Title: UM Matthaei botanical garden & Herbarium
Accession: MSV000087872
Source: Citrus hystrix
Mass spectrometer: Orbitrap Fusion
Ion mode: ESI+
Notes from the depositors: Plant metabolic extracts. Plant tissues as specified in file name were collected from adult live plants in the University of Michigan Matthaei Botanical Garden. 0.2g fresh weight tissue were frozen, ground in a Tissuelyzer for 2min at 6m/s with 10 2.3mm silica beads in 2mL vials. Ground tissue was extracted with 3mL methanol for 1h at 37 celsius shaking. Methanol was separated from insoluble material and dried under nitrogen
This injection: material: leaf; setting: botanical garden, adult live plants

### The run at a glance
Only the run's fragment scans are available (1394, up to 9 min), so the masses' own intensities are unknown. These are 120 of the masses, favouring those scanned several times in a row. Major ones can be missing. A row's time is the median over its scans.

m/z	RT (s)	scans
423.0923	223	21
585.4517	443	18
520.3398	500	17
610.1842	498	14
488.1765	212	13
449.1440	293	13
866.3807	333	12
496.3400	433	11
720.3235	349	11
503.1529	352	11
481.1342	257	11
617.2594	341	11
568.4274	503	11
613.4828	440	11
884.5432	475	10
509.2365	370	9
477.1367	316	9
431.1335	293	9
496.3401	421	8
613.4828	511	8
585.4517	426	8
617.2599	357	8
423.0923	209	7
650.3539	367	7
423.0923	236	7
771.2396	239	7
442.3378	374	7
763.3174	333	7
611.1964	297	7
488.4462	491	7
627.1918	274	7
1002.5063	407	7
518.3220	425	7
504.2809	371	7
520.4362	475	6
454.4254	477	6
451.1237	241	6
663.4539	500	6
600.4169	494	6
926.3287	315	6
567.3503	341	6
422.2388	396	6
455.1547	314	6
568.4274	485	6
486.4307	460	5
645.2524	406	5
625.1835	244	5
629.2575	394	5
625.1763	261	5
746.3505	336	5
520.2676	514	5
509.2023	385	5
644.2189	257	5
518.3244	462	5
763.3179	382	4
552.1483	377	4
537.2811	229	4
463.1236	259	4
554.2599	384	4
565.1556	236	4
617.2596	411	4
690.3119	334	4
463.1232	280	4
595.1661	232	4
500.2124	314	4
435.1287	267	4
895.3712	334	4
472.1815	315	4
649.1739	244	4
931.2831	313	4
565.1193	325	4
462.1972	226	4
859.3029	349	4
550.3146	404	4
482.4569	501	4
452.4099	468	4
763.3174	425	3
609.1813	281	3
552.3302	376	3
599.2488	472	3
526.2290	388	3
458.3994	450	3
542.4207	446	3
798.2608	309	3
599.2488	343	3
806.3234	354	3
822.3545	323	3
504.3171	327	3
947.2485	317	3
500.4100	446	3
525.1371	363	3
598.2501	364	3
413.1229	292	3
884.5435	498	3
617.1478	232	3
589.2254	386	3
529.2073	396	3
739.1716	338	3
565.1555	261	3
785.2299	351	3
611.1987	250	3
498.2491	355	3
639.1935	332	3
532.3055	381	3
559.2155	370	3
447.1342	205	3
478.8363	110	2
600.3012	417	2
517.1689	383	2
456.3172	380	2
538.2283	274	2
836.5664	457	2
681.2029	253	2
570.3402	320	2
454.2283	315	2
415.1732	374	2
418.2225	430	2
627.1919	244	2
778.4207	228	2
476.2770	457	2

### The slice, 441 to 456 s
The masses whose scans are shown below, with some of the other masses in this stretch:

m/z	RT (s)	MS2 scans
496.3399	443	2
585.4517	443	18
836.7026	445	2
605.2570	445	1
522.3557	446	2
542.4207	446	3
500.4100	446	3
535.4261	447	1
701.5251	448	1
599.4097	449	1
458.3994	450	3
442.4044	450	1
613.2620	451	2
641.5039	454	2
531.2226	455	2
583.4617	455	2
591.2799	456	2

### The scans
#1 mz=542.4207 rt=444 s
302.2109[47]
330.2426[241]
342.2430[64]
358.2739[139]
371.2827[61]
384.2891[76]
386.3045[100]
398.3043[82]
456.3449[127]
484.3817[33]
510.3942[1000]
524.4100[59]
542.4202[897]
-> Ion formula C34H56NO4+; adduct and structure open. Confidence 0.94.
Fragment ions:
  m/z 542.4202 C34H56NO4+ precursor
  m/z 524.4100 C34H54NO3+
  m/z 510.3942 C33H52NO3+
  m/z 398.3043 C26H40NO2+
  m/z 386.3045 C25H40NO2+
  m/z 384.2891 C25H38NO2+
  m/z 358.2739 C23H36NO2+
  m/z 342.2430 C22H32NO2+
  m/z 330.2426 C21H32NO2+
  m/z 302.2109 C19H28NO2+

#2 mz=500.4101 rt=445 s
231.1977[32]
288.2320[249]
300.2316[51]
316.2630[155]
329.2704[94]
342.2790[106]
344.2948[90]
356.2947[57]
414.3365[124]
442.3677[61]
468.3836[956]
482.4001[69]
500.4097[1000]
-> Ion formula C32H54NO3+; adduct and structure open. Confidence 0.98.
Fragment ions:
  m/z 500.4097 C32H54NO3+ precursor
  m/z 482.4001 C32H52NO2+
  m/z 468.3836 C31H50NO2+
  m/z 442.3677 C29H48NO2+
  m/z 414.3365 C27H44NO2+
  m/z 356.2947 C24H38NO+
  m/z 344.2948 C23H38NO+
  m/z 342.2790 C23H36NO+
  m/z 316.2630 C21H34NO+
  m/z 300.2316 C20H30NO+
  m/z 288.2320 C19H30NO+

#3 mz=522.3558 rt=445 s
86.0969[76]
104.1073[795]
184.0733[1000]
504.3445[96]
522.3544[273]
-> Lipid: LPC 18:1 (C26H52NO7P, [M+H]+).
Fragment ions:
  m/z 522.3544 C26H53NO7P+ precursor
  m/z 504.3445 C26H51NO6P+
  m/z 184.0733 C5H15NO4P+
  m/z 104.1073 C5H14NO+
  m/z 86.0969 C5H12N+

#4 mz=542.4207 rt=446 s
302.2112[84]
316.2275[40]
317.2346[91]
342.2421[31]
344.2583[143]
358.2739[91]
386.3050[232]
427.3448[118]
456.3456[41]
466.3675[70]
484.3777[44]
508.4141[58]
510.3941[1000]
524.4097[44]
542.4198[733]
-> Ion formula C34H56NO4+; adduct and structure open. Confidence 0.94.
Fragment ions:
  m/z 542.4198 C34H56NO4+ precursor
  m/z 524.4097 C34H54NO3+
  m/z 510.3941 C33H52NO3+
  m/z 484.3777 C31H50NO3+
  m/z 466.3675 C31H48NO2+
  m/z 427.3448 C28H45NO2+•
  m/z 386.3050 C25H40NO2+
  m/z 358.2739 C23H36NO2+
  m/z 344.2583 C22H34NO2+
  m/z 316.2275 C20H30NO2+
  m/z 302.2112 C19H28NO2+

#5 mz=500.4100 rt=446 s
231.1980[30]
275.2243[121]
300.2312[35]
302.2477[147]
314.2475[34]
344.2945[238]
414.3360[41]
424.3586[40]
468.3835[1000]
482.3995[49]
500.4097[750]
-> Ion formula C32H54NO3+; adduct and structure open. Confidence 0.98.
Fragment ions:
  m/z 500.4097 C32H54NO3+ precursor
  m/z 482.3995 C32H52NO2+
  m/z 468.3835 C31H50NO2+
  m/z 424.3586 C29H46NO+
  m/z 414.3360 C27H44NO2+
  m/z 344.2945 C23H38NO+
  m/z 302.2477 C20H32NO+
  m/z 275.2243 C18H29NO+•

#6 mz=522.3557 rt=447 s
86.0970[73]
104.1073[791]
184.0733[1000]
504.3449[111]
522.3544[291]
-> [M+H]+ of LPC 18:1, C26H52NO7P (rule-based lipid annotation).
Fragment ions:
  m/z 522.3544 C26H53NO7P+ precursor
  m/z 504.3449 C26H51NO6P+
  m/z 184.0733 C5H15NO4P+
  m/z 104.1073 C5H14NO+
  m/z 86.0970 C5H12N+

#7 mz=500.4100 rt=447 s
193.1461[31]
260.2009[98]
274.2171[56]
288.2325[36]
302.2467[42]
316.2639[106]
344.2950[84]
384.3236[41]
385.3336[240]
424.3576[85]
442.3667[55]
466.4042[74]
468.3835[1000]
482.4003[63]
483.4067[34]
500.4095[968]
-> Ion formula C32H54NO3+; adduct and structure open. Confidence 0.98.
Fragment ions:
  m/z 500.4095 C32H54NO3+ precursor
  m/z 482.4003 C32H52NO2+
  m/z 468.3835 C31H50NO2+
  m/z 424.3576 C29H46NO+
  m/z 385.3336 C26H43NO+•
  m/z 344.2950 C23H38NO+
  m/z 316.2639 C21H34NO+
  m/z 274.2171 C18H28NO+
  m/z 260.2009 C17H26NO+

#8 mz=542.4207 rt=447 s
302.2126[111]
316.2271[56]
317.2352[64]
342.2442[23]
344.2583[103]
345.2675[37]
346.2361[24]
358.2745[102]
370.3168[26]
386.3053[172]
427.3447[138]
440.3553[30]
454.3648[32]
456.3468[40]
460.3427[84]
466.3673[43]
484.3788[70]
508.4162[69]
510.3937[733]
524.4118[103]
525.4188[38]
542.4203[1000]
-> Ion formula C34H56NO4+; adduct and structure open. Confidence 0.94.
Fragment ions:
  m/z 542.4203 C34H56NO4+ precursor
  m/z 524.4118 C34H54NO3+
  m/z 510.3937 C33H52NO3+
  m/z 484.3788 C31H50NO3+
  m/z 466.3673 C31H48NO2+
  m/z 460.3427 C28H46NO4+
  m/z 456.3468 C29H46NO3+
  m/z 427.3447 C28H45NO2+•
  m/z 386.3053 C25H40NO2+
  m/z 358.2745 C23H36NO2+
  m/z 344.2583 C22H34NO2+
  m/z 316.2271 C20H30NO2+
  m/z 302.2126 C19H28NO2+

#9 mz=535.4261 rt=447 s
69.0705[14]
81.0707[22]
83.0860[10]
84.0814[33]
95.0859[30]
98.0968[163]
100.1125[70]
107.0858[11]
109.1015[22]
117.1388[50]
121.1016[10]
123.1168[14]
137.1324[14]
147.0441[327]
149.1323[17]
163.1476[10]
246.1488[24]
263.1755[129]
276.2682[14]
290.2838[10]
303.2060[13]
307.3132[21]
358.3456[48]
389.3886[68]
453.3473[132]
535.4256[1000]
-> Formula candidates: C35H55N2O2+ 0.57. The first would be C35H54N2O2 as [M+H]+. Under C35H55N2O2+: assigned product ions: 453.3473 C29H45N2O2+, 389.3886 C26H49N2+, 303.2060 C18H27N2O2+, 276.2682 C19H34N+, 263.1755 C15H23N2O2+, 246.1488 C15H20NO2+, 149.1323 C11H17+, 147.0441 C9H7O2+, 137.1324 C10H17+, 123.1168 C9H15+, 117.1388 C6H17N2+, 109.1015 C8H13+, 100.1125 C6H14N+, 98.0968 C6H12N+, 95.0859 C7H11+, 84.0814 C5H10N+, 81.0707 C6H9+, 69.0705 C5H9+. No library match.

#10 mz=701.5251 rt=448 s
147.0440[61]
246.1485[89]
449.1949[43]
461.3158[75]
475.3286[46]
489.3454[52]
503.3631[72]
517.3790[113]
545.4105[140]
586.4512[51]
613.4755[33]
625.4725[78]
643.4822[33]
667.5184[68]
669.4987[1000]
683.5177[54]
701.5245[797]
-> Neutral losses: CH4O to 669.4987. Formula candidates: C45H69N2O4+ 0.78. The first would be C45H68N2O4 as [M+H]+. Under C45H69N2O4+: peaks explained: 669.4987 C44H65N2O3+, 625.4725 C42H61N2O2+, 545.4105 C36H53N2O2+, 517.3790 C34H49N2O2+, 503.3631 C33H47N2O2+, 461.3158 C30H41N2O2+, 246.1485 C15H20NO2+, 147.0440 C9H7O2+. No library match.

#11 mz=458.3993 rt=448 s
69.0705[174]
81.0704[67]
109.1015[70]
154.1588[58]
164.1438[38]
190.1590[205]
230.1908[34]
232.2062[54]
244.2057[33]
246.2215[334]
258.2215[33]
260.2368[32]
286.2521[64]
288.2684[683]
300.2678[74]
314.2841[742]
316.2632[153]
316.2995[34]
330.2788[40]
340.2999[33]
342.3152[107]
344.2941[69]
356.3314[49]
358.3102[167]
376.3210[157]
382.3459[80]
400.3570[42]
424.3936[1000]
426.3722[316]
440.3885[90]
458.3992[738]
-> C30H52NO2+; most likely C30H51NO2 as [M+H]+. No structure assigned. Confidence 0.84.
Fragment ions:
  m/z 458.3992 C30H52NO2+ precursor
  m/z 440.3885 C30H50NO+
  m/z 426.3722 C29H48NO+
  m/z 400.3570 C27H46NO+
  m/z 382.3459 C27H44N+
  m/z 376.3210 C24H42NO2+
  m/z 358.3102 C24H40NO+
  m/z 356.3314 C25H42N+
  m/z 344.2941 C23H38NO+
  m/z 342.3152 C24H40N+
  m/z 330.2788 C22H36NO+
  m/z 316.2632 C21H34NO+
  m/z 314.2841 C22H36N+
  m/z 288.2684 C20H34N+
  m/z 246.2215 C17H28N+
  m/z 232.2062 C16H26N+
  m/z 190.1590 C13H20N+
  m/z 154.1588 C10H20N+
  m/z 109.1015 C8H13+
  m/z 81.0704 C6H9+
  m/z 69.0705 C5H9+

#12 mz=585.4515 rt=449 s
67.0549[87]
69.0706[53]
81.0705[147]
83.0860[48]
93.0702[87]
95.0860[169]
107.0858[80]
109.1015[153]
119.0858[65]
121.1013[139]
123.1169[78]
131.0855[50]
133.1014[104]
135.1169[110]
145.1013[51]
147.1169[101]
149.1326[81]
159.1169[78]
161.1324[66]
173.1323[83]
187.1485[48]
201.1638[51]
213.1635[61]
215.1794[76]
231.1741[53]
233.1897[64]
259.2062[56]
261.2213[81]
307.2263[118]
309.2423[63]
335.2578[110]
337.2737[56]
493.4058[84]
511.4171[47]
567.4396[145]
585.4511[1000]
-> Ion formula C37H61O5+; adduct and structure open. Confidence 0.96.
Fragment ions:
  m/z 585.4511 C37H61O5+ precursor
  m/z 567.4396 C37H59O4+
  m/z 493.4058 C34H53O2+
  m/z 337.2737 C21H37O3+
  m/z 335.2578 C21H35O3+
  m/z 309.2423 C19H33O3+
  m/z 307.2263 C19H31O3+
  m/z 261.2213 C18H29O+
  m/z 259.2062 C18H27O+
  m/z 233.1897 C16H25O+
  m/z 231.1741 C16H23O+
  m/z 215.1794 C16H23+
  m/z 213.1635 C16H21+
  m/z 201.1638 C15H21+
  m/z 187.1485 C14H19+
  m/z 173.1323 C13H17+
  m/z 161.1324 C12H17+
  m/z 159.1169 C12H15+
  m/z 149.1326 C11H17+
  m/z 147.1169 C11H15+
  m/z 145.1013 C11H13+
  m/z 135.1169 C10H15+
  m/z 133.1014 C10H13+
  m/z 131.0855 C10H11+
  m/z 123.1169 C9H15+
  m/z 121.1013 C9H13+
  m/z 119.0858 C9H11+
  m/z 109.1015 C8H13+
  m/z 107.0858 C8H11+
  m/z 95.0860 C7H11+
  m/z 93.0702 C7H9+
  m/z 83.0860 C6H11+
  m/z 81.0705 C6H9+
  m/z 69.0706 C5H9+
  m/z 67.0549 C5H7+

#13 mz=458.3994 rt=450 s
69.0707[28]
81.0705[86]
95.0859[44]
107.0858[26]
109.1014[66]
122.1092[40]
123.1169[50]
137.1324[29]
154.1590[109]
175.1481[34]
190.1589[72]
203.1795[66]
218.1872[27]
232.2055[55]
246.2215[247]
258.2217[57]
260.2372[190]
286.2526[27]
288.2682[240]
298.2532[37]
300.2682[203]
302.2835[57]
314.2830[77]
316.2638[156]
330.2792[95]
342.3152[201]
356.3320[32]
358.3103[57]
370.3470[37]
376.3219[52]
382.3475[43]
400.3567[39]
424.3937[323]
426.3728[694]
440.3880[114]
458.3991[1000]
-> C30H52NO2+; most likely C30H51NO2 as [M+H]+. No structure assigned. Confidence 0.84.
Fragment ions:
  m/z 458.3991 C30H52NO2+ precursor
  m/z 440.3880 C30H50NO+
  m/z 426.3728 C29H48NO+
  m/z 400.3567 C27H46NO+
  m/z 382.3475 C27H44N+
  m/z 376.3219 C24H42NO2+
  m/z 370.3470 C26H44N+
  m/z 358.3103 C24H40NO+
  m/z 356.3320 C25H42N+
  m/z 342.3152 C24H40N+
  m/z 330.2792 C22H36NO+
  m/z 316.2638 C21H34NO+
  m/z 302.2835 C21H36N+
  m/z 300.2682 C21H34N+
  m/z 298.2532 C21H32N+
  m/z 288.2682 C20H34N+
  m/z 260.2372 C18H30N+
  m/z 258.2217 C18H28N+
  m/z 246.2215 C17H28N+
  m/z 232.2055 C16H26N+
  m/z 203.1795 C15H23+
  m/z 190.1589 C13H20N+
  m/z 175.1481 C13H19+
  m/z 154.1590 C10H20N+
  m/z 137.1324 C10H17+
  m/z 123.1169 C9H15+
  m/z 109.1014 C8H13+
  m/z 95.0859 C7H11+
  m/z 81.0705 C6H9+
  m/z 69.0707 C5H9+

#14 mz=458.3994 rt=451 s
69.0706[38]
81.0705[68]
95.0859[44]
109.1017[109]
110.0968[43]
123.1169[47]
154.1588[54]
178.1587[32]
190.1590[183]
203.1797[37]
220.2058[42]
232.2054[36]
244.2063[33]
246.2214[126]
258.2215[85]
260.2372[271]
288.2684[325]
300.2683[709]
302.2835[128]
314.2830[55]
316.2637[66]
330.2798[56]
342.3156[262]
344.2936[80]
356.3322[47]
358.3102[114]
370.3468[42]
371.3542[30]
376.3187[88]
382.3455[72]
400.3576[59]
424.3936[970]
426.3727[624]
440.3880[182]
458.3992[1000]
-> C30H52NO2+; most likely C30H51NO2 as [M+H]+. No structure assigned. Confidence 0.84.
Fragment ions:
  m/z 458.3992 C30H52NO2+ precursor
  m/z 440.3880 C30H50NO+
  m/z 426.3727 C29H48NO+
  m/z 400.3576 C27H46NO+
  m/z 370.3468 C26H44N+
  m/z 358.3102 C24H40NO+
  m/z 356.3322 C25H42N+
  m/z 342.3156 C24H40N+
  m/z 330.2798 C22H36NO+
  m/z 316.2637 C21H34NO+
  m/z 302.2835 C21H36N+
  m/z 300.2683 C21H34N+
  m/z 288.2684 C20H34N+
  m/z 260.2372 C18H30N+
  m/z 258.2215 C18H28N+
  m/z 246.2214 C17H28N+
  m/z 220.2058 C15H26N+
  m/z 190.1590 C13H20N+
  m/z 154.1588 C10H20N+
  m/z 123.1169 C9H15+
  m/z 110.0968 C7H12N+
  m/z 109.1017 C8H13+
  m/z 95.0859 C7H11+
  m/z 81.0705 C6H9+

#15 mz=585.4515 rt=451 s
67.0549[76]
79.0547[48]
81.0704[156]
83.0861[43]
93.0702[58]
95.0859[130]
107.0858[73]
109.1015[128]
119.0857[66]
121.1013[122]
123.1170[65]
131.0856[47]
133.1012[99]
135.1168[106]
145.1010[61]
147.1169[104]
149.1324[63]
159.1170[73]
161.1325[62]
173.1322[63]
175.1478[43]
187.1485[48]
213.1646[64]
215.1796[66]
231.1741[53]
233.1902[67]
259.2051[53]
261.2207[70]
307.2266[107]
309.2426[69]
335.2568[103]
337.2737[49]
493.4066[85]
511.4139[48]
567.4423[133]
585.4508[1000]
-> Ion formula C37H61O5+; adduct and structure open. Confidence 0.96.
Fragment ions:
  m/z 585.4508 C37H61O5+ precursor
  m/z 567.4423 C37H59O4+
  m/z 511.4139 C34H55O3+
  m/z 337.2737 C21H37O3+
  m/z 309.2426 C19H33O3+
  m/z 307.2266 C19H31O3+
  m/z 261.2207 C18H29O+
  m/z 259.2051 C18H27O+
  m/z 233.1902 C16H25O+
  m/z 231.1741 C16H23O+
  m/z 215.1796 C16H23+
  m/z 213.1646 C16H21+
  m/z 187.1485 C14H19+
  m/z 175.1478 C13H19+
  m/z 173.1322 C13H17+
  m/z 161.1325 C12H17+
  m/z 159.1170 C12H15+
  m/z 149.1324 C11H17+
  m/z 147.1169 C11H15+
  m/z 145.1010 C11H13+
  m/z 135.1168 C10H15+
  m/z 133.1012 C10H13+
  m/z 131.0856 C10H11+
  m/z 123.1170 C9H15+
  m/z 121.1013 C9H13+
  m/z 119.0857 C9H11+
  m/z 109.1015 C8H13+
  m/z 107.0858 C8H11+
  m/z 95.0859 C7H11+
  m/z 93.0702 C7H9+
  m/z 83.0861 C6H11+
  m/z 81.0704 C6H9+
  m/z 79.0547 C6H7+
  m/z 67.0549 C5H7+

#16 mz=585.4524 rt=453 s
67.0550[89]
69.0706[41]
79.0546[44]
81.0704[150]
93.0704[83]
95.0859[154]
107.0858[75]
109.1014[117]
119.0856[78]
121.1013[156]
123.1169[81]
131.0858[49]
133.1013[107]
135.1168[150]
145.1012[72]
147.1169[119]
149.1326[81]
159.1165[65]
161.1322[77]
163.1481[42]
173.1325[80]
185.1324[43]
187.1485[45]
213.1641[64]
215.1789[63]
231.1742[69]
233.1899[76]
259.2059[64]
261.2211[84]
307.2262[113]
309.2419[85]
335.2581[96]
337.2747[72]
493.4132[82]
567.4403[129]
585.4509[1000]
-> Best ion formula, uncertain: C37H61O5+.
Fragment ions:
  m/z 585.4509 C37H61O5+ precursor
  m/z 567.4403 C37H59O4+
  m/z 337.2747 C21H37O3+
  m/z 335.2581 C21H35O3+
  m/z 309.2419 C19H33O3+
  m/z 307.2262 C19H31O3+
  m/z 261.2211 C18H29O+
  m/z 259.2059 C18H27O+
  m/z 233.1899 C16H25O+
  m/z 231.1742 C16H23O+
  m/z 215.1789 C16H23+
  m/z 213.1641 C16H21+
  m/z 187.1485 C14H19+
  m/z 185.1324 C14H17+
  m/z 173.1325 C13H17+
  m/z 163.1481 C12H19+
  m/z 161.1322 C12H17+
  m/z 159.1165 C12H15+
  m/z 149.1326 C11H17+
  m/z 147.1169 C11H15+
  m/z 145.1012 C11H13+
  m/z 135.1168 C10H15+
  m/z 133.1013 C10H13+
  m/z 131.0858 C10H11+
  m/z 123.1169 C9H15+
  m/z 121.1013 C9H13+
  m/z 119.0856 C9H11+
  m/z 109.1014 C8H13+
  m/z 107.0858 C8H11+
  m/z 95.0859 C7H11+
  m/z 93.0704 C7H9+
  m/z 81.0704 C6H9+
  m/z 79.0546 C6H7+
  m/z 69.0706 C5H9+
  m/z 67.0550 C5H7+

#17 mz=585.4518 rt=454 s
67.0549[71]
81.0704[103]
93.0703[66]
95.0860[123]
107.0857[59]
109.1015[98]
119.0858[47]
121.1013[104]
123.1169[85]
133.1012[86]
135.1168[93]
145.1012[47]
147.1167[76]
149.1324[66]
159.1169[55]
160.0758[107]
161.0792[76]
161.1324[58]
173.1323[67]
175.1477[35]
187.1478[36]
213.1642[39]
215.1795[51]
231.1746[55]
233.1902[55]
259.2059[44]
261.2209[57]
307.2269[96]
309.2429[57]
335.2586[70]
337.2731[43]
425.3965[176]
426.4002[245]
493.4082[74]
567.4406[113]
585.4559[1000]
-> Neutral losses: H2O to 567.4406. Small ions: 173.1323 C13H17+, 161.1324 C12H17+, 159.1169 C12H15+, 149.1324 C11H17+, 147.1167 C11H15+, 145.1012 C11H13+, 135.1168 C10H15+, 133.1012 C10H13+, 123.1169 C9H15+, 121.1013 C9H13+, 119.0858 C9H11+, 109.1015 C8H13+, 107.0857 C8H11+, 95.0860 C7H11+, 93.0703 C7H9+, 81.0704 C6H9+. No formula scored well. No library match.

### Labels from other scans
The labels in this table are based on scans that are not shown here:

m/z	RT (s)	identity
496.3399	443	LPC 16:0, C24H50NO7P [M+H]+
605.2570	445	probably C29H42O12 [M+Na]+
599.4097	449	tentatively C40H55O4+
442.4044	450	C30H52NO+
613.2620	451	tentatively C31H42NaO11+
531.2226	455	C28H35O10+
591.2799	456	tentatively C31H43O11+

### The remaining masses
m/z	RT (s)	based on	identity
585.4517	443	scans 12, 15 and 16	C37H61O5+
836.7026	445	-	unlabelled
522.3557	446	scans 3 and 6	LPC 18:1, C26H52NO7P [M+H]+
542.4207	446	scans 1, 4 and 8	C34H56NO4+
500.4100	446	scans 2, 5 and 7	C32H54NO3+
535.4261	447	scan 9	unlabelled
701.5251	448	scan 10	unlabelled
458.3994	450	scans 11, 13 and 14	probably C30H51NO2 [M+H]+
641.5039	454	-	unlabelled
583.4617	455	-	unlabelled